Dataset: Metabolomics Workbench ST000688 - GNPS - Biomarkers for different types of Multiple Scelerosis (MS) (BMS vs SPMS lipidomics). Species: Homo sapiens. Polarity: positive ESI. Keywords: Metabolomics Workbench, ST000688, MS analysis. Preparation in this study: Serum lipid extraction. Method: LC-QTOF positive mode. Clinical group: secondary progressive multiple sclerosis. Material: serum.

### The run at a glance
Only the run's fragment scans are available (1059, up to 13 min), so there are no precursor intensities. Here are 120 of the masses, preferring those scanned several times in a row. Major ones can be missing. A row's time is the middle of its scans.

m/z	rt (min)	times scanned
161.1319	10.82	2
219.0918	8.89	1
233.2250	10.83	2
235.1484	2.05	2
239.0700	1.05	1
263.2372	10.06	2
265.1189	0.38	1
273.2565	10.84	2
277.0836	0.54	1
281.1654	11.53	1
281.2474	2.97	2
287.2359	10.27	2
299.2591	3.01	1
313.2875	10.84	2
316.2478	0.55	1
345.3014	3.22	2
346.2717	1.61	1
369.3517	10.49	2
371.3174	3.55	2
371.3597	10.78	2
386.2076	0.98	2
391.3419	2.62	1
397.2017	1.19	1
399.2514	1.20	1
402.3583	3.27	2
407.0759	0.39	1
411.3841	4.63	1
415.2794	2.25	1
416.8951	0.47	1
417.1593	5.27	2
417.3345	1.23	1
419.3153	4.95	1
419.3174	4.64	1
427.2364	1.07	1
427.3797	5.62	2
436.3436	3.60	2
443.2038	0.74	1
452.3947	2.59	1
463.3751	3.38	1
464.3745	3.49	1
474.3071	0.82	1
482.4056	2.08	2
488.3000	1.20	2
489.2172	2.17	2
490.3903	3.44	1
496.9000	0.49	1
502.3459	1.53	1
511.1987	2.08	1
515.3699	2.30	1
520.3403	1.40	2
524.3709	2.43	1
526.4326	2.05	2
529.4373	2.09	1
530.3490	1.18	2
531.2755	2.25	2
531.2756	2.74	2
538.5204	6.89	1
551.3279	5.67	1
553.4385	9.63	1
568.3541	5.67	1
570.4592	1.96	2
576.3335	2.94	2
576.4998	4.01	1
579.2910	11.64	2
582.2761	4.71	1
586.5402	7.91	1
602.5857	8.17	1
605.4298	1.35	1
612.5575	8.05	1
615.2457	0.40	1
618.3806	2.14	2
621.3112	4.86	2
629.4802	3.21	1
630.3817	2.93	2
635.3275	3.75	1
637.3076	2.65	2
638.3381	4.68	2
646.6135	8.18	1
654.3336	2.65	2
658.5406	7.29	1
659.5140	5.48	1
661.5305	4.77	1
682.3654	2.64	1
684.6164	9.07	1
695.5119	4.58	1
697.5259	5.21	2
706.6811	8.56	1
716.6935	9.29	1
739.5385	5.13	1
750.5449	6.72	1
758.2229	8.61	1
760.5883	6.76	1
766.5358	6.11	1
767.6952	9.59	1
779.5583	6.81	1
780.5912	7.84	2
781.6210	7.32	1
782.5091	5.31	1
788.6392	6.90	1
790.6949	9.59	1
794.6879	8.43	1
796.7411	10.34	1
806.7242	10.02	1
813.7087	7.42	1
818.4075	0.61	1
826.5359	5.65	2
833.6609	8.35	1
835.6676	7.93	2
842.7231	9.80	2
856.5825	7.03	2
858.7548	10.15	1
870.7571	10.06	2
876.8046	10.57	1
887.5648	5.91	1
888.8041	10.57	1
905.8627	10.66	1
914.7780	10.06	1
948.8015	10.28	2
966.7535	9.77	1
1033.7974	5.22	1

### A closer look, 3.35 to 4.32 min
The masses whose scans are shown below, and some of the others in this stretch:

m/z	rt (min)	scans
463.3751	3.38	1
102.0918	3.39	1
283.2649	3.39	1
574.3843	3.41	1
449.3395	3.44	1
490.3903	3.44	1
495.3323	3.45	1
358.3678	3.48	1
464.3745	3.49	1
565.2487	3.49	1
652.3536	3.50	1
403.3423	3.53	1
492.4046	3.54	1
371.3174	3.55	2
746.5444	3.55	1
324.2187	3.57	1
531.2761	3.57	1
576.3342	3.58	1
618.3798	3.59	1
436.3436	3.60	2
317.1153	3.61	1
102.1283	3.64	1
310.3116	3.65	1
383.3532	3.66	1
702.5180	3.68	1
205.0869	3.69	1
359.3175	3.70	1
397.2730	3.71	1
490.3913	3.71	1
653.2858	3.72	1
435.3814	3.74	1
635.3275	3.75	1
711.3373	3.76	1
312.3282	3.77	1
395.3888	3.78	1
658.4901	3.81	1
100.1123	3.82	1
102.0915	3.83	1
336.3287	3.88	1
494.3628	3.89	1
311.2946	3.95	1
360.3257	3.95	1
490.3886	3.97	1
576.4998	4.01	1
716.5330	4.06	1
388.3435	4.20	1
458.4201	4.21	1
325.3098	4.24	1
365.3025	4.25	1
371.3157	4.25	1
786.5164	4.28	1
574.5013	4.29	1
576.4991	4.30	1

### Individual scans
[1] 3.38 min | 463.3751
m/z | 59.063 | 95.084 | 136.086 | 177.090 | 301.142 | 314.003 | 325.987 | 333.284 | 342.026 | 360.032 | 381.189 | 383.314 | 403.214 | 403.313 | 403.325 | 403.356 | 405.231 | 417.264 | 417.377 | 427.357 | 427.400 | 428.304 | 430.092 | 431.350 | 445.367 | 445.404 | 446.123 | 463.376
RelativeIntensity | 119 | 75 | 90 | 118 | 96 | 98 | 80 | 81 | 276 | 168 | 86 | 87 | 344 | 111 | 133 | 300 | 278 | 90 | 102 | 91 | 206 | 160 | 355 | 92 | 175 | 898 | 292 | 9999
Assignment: Tentative composition C29H51O4+. This scan alone may not settle the call.

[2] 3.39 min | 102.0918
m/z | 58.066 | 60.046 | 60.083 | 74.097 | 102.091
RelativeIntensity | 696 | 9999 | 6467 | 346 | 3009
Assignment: Tentative composition C5H12NO+.

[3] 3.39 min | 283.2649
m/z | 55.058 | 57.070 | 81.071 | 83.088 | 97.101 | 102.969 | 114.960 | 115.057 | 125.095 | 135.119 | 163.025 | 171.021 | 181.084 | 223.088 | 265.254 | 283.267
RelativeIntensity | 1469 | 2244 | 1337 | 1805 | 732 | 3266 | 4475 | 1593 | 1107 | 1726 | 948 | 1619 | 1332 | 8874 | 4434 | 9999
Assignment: Precursor loses H2O to 265.254. Fragments with one fitting formula: 97.101 C7H13+, 57.070 C4H9+. Formula: undetermined. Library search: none.

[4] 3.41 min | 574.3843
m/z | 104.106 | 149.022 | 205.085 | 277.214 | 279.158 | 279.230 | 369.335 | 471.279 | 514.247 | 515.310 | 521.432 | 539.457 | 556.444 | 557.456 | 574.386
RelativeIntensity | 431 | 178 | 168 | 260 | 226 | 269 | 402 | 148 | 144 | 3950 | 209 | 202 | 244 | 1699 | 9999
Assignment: Ion C28H58NNaO7P+, likely [M+Na]+ of C28H58NO7P; structure open. Estimated probability 0.82. Class: Glycerophospholipids.
Peak assignments: 104.106: C5H14NO+ | 149.022: C8H5O3+ | 369.335: C23H45O3+ | 515.310: C25H49NaO7P+ (C3H9N lost) | 574.386: C28H58NNaO7P+ precursor

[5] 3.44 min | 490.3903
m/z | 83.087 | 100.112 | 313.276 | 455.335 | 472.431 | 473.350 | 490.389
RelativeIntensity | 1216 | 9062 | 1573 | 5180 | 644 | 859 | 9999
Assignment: Ion C30H52NO4+, likely [M+H]+ of C30H51NO4; structure open. Estimated probability 0.74. Class: Steroids and steroid derivatives.
Peak assignments: 83.087: C6H11+ | 100.112: C6H14N+ | 313.276: C19H37O3+ (C11H15NO lost) | 490.389: C30H52NO4+ precursor

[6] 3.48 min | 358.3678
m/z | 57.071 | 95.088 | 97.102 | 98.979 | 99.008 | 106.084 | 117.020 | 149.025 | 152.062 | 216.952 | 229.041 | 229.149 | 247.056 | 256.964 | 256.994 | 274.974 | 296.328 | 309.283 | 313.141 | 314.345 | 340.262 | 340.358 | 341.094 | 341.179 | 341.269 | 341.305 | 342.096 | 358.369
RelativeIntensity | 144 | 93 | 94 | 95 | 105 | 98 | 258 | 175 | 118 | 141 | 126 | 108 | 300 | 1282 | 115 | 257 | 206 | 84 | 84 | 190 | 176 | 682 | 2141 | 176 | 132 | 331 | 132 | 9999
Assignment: Tentative composition C22H48NO2+.

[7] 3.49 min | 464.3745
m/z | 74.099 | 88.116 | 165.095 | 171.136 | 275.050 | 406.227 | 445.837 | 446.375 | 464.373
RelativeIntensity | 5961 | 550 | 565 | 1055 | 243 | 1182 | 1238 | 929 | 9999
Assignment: Tentative composition C28H50NO4+. This scan alone may not settle the call.

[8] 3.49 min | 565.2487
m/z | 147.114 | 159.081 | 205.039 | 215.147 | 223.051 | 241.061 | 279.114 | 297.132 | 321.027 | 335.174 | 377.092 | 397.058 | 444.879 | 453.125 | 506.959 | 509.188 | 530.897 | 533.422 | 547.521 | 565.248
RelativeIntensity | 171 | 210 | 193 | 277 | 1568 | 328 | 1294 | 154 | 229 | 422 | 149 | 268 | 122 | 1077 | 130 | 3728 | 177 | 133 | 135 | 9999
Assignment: Tentative composition C29H43O7P2+. Estimated probability 0.58.
Peak assignments: 159.081: C11H11O+ | 205.039: C4H15O5P2+ | 241.061: C11H14O4P+ | 321.027: C11H15O7P2+ | 335.174: C12H33O6P2+ | 377.092: C15H23O7P2+ (C14H20 lost) | 397.058: C17H19O7P2+ (C12H24 lost) | 453.125: C21H27O7P2+ (C8H16 lost) | 509.188: C25H35O7P2+ (C4H8 lost) | 565.248: C29H43O7P2+ precursor

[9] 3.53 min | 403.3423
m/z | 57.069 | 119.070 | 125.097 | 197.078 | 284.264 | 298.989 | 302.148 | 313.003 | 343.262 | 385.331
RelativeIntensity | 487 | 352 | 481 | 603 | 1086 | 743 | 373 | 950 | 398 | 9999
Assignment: Tentative composition C23H47O5+. Estimated probability 0.61.
Chance of each structure for C23H46O5 [M+H]+: [2-hydroxy-3-(2-hydroxyethoxy)propyl] octadecanoate, CCCCCCCCCCCCCCCCCC(=O)OCC(O)COCCO (0.29) | 5-(hydroxymethyl)-2-octadecyloxolane-2,3,4-triol, CCCCCCCCCCCCCCCCCCC1(O)OC(CO)C(O)C1O (0.05) | 1,3-dihydroxy-2,2-bis(hydroxymethyl)henicosan-4-one, CCCCCCCCCCCCCCCCCC(=O)C(O)C(CO)(CO)CO (0.04) | something else (0.62)
Peak assignments: 57.069: C4H9+ | 125.097: C8H13O+ | 385.331: C23H45O4+ (H2O lost)

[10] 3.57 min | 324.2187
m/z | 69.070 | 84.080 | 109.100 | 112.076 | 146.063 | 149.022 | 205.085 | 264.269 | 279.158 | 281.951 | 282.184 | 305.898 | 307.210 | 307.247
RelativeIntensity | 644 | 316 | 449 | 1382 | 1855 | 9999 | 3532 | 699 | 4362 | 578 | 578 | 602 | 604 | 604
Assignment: Fragments with one fitting formula: 69.070 C5H9+. Formula candidates: C18H30NO4+, score 0.47. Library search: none.

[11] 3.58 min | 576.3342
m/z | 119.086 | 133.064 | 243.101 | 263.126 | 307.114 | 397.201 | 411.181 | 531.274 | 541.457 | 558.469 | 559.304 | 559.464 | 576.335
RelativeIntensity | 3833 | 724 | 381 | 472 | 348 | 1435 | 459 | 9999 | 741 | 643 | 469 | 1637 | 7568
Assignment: Precursor loses C2H7N to 531.274. Fragments with one fitting formula: 119.086 C9H11+. Formula: undetermined. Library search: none.

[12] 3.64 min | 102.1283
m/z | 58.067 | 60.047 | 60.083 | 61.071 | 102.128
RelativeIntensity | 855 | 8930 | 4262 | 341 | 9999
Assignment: Tentative composition C6H16N+.

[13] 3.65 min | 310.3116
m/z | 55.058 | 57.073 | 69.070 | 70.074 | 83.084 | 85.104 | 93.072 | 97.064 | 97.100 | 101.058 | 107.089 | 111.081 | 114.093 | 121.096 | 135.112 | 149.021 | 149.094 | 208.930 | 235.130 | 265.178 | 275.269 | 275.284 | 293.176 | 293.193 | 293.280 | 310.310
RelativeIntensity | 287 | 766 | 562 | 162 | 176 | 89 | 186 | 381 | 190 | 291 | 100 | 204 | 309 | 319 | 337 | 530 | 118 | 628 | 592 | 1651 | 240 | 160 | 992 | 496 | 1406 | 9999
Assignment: Tentative composition C20H40NO+.

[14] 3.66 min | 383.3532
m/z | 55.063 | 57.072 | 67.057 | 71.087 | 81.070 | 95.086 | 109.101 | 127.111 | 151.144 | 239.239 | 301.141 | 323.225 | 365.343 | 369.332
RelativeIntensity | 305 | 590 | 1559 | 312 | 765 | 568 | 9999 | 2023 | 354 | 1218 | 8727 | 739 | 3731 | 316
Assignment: Tentative composition C24H47O3+. Estimated probability 0.81.
Chance of each structure for C24H46O3 [M+H]+: CCC=CCC(O)CCOC(=O)CCCCCCCCCCCCCCC (in silico) (0.04) | 4-(oxolan-2-yl)butan-2-yl hexadecanoate, CCCCCCCCCCCCCCCC(=O)OC(C)CCC1CCCO1 (0.04) | CCCCCCCCCCCCCCCC(=O)OC1CCC(C)OC1(C)C (in silico) (0.03) | something else (0.89)
Peak assignments: 81.070: C6H9+ | 95.086: C7H11+ | 109.101: C8H13+ | 127.111: C8H15O+ | 365.343: C24H45O2+ (H2O lost)

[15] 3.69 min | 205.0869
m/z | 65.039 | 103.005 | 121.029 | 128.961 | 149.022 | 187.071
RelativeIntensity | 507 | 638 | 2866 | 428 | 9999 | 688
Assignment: [M+H-H2O]+ of C12H14O4; probably Monobutyl phthalate, CCCCOC(=O)c1ccccc1C(=O)O or a near isomer. Estimated probability 0.85. Class: Benzene and substituted derivatives.
Chance of each structure for C12H14O4 [M+H-H2O]+: Monobutyl phthalate, CCCCOC(=O)c1ccccc1C(=O)O (0.42) | something else (0.58)
Peak assignments: 65.039: C5H5+ (C7H8O3 lost) | 121.029: C7H5O2+ (C5H8O lost) | 149.022: C8H5O3+ (C4H8 lost)

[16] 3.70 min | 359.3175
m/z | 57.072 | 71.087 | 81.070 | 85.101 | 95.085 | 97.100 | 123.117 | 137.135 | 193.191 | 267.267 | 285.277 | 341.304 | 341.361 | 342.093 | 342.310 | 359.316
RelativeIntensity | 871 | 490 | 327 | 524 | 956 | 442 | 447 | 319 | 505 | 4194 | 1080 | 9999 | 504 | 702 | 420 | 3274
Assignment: Level 3: C21H42O4 | [M+H]+ | MG 18:0 or isomer. Class: monoacylglycerol.
Peak assignments: 81.070: C6H9+ | 85.101: C6H13+ | 95.085: C7H11+ | 97.100: C7H13+ | 123.117: C9H15+ | 267.267: C18H35O+ (C3H8O3 lost) | 285.277: C18H37O2+ (C3H6O2 lost) | 341.304: C21H41O3+ (H2O lost) | 359.316: C21H43O4+ precursor

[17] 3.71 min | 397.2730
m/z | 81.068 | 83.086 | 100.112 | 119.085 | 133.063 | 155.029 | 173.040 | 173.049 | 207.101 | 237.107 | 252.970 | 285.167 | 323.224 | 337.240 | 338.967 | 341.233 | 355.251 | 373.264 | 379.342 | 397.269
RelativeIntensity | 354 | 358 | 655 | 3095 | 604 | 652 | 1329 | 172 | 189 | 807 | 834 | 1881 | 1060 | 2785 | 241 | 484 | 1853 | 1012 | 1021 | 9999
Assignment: Elutes with scan 16, and the two masses fit one molecule, C21H42O4, as [M+H]+ there and [M+K]+ here. So this ion is probably C21H42KO4+.

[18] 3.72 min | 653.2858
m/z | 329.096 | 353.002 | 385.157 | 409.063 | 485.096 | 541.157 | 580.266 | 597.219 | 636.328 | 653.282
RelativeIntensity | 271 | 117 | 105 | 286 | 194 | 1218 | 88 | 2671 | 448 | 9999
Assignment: Precursor loses C4H8 to 597.219. Formula candidates: C36H40F3N2O6+, score 0.32. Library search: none.

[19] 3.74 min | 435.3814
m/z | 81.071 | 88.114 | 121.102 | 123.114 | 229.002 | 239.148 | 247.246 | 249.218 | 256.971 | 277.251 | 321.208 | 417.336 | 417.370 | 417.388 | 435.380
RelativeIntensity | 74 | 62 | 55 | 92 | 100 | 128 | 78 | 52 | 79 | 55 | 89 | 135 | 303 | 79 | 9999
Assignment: Tentative composition C28H51O3+. This scan alone may not settle the call.

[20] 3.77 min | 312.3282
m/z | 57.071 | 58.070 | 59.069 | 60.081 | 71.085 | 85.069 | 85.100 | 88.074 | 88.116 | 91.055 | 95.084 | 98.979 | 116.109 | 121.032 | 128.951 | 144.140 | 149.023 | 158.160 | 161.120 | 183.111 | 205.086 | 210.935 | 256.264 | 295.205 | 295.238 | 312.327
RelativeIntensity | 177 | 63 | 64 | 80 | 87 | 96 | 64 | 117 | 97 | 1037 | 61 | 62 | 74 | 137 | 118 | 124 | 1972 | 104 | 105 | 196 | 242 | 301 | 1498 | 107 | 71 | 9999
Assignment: Tentative composition C20H42NO+.

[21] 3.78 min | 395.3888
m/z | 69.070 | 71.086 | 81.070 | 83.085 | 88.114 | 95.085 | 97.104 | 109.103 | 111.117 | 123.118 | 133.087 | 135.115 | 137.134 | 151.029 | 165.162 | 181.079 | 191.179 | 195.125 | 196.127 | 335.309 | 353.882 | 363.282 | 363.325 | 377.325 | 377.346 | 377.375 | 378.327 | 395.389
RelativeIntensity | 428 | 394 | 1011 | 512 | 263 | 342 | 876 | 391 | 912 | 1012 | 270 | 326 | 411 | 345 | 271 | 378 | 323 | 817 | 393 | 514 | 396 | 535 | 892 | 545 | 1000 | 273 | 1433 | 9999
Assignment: Tentative composition C26H51O2+.

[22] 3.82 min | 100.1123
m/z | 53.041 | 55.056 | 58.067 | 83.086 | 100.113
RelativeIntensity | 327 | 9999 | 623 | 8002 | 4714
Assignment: Composition C6H14N+; not identified further.

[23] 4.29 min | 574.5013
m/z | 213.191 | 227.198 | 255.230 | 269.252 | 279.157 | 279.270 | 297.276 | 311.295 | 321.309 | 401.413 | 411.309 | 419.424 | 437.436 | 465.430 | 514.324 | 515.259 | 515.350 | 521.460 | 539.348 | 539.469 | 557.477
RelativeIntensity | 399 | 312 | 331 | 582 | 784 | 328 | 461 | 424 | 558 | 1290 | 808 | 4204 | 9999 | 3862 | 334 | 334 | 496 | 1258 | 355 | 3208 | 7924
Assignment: Precursor loses NH3 to 557.477. Formula candidates: C33H68NO6+, score 0.56. Top candidate: [M+NH4]+ of C33H64O6. Under C33H68NO6+: peaks explained: 557.477 C33H65O6+, 539.469 C33H63O5+, 521.460 C33H61O4+, 465.430 C30H57O3+, 437.436 C29H57O2+, 311.295 C20H39O2+, 297.276 C19H37O2+. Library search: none.

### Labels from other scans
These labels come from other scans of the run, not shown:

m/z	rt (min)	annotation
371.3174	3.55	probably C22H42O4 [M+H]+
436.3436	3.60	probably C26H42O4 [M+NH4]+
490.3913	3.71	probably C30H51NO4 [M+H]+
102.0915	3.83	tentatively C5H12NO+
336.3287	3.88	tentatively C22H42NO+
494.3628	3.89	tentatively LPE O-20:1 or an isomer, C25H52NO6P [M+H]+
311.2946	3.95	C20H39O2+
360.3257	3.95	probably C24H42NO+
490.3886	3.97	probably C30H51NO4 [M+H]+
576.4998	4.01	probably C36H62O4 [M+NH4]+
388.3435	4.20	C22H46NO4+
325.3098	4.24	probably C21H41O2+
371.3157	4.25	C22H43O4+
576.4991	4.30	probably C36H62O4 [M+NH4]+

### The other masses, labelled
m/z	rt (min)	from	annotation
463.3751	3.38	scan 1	tentatively C29H51O4+
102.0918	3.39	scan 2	tentatively C5H12NO+
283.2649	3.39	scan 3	unknown
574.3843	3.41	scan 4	probably C28H58NO7P [M+Na]+
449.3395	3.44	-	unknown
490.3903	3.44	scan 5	probably C30H51NO4 [M+H]+
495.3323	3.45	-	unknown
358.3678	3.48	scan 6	tentatively C22H48NO2+
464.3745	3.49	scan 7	tentatively C28H50NO4+
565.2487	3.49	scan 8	tentatively C29H43O7P2+
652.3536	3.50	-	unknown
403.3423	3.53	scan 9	tentatively C23H47O5+
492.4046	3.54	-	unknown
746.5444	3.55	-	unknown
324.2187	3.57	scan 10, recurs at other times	unknown (perhaps background, or a peak's tail)
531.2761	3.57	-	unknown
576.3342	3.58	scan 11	unknown
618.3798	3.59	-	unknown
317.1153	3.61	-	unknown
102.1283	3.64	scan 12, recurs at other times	tentatively C6H16N+ (perhaps background, or a peak's tail)
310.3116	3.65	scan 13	tentatively C20H40NO+
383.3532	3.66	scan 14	tentatively C24H47O3+
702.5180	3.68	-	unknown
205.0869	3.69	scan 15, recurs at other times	likely Monobutyl phthalate or an isomer, C12H14O4 [M+H-H2O]+, usually a lab contaminant (perhaps background, or a peak's tail)
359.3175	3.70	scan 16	tentatively MG 18:0 or an isomer, C21H42O4 [M+H]+
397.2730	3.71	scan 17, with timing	probably [M+K]+ of the molecule that gives 359.3175 (tentatively MG 18:0 or an isomer)
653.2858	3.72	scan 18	unknown
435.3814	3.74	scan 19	tentatively C28H51O3+
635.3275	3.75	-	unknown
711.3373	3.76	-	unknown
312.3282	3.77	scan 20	tentatively C20H42NO+
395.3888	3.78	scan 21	tentatively C26H51O2+
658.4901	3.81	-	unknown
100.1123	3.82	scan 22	probably C6H14N+
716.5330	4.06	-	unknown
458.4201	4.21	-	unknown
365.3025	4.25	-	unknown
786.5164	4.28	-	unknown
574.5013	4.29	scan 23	unknown

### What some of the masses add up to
- At 3.70 min, 2 masses probably come from one molecule, tentatively MG 18:0 or an isomer (C21H42O4): 359.3175 [M+H]+ and 397.2730 [M+K]+.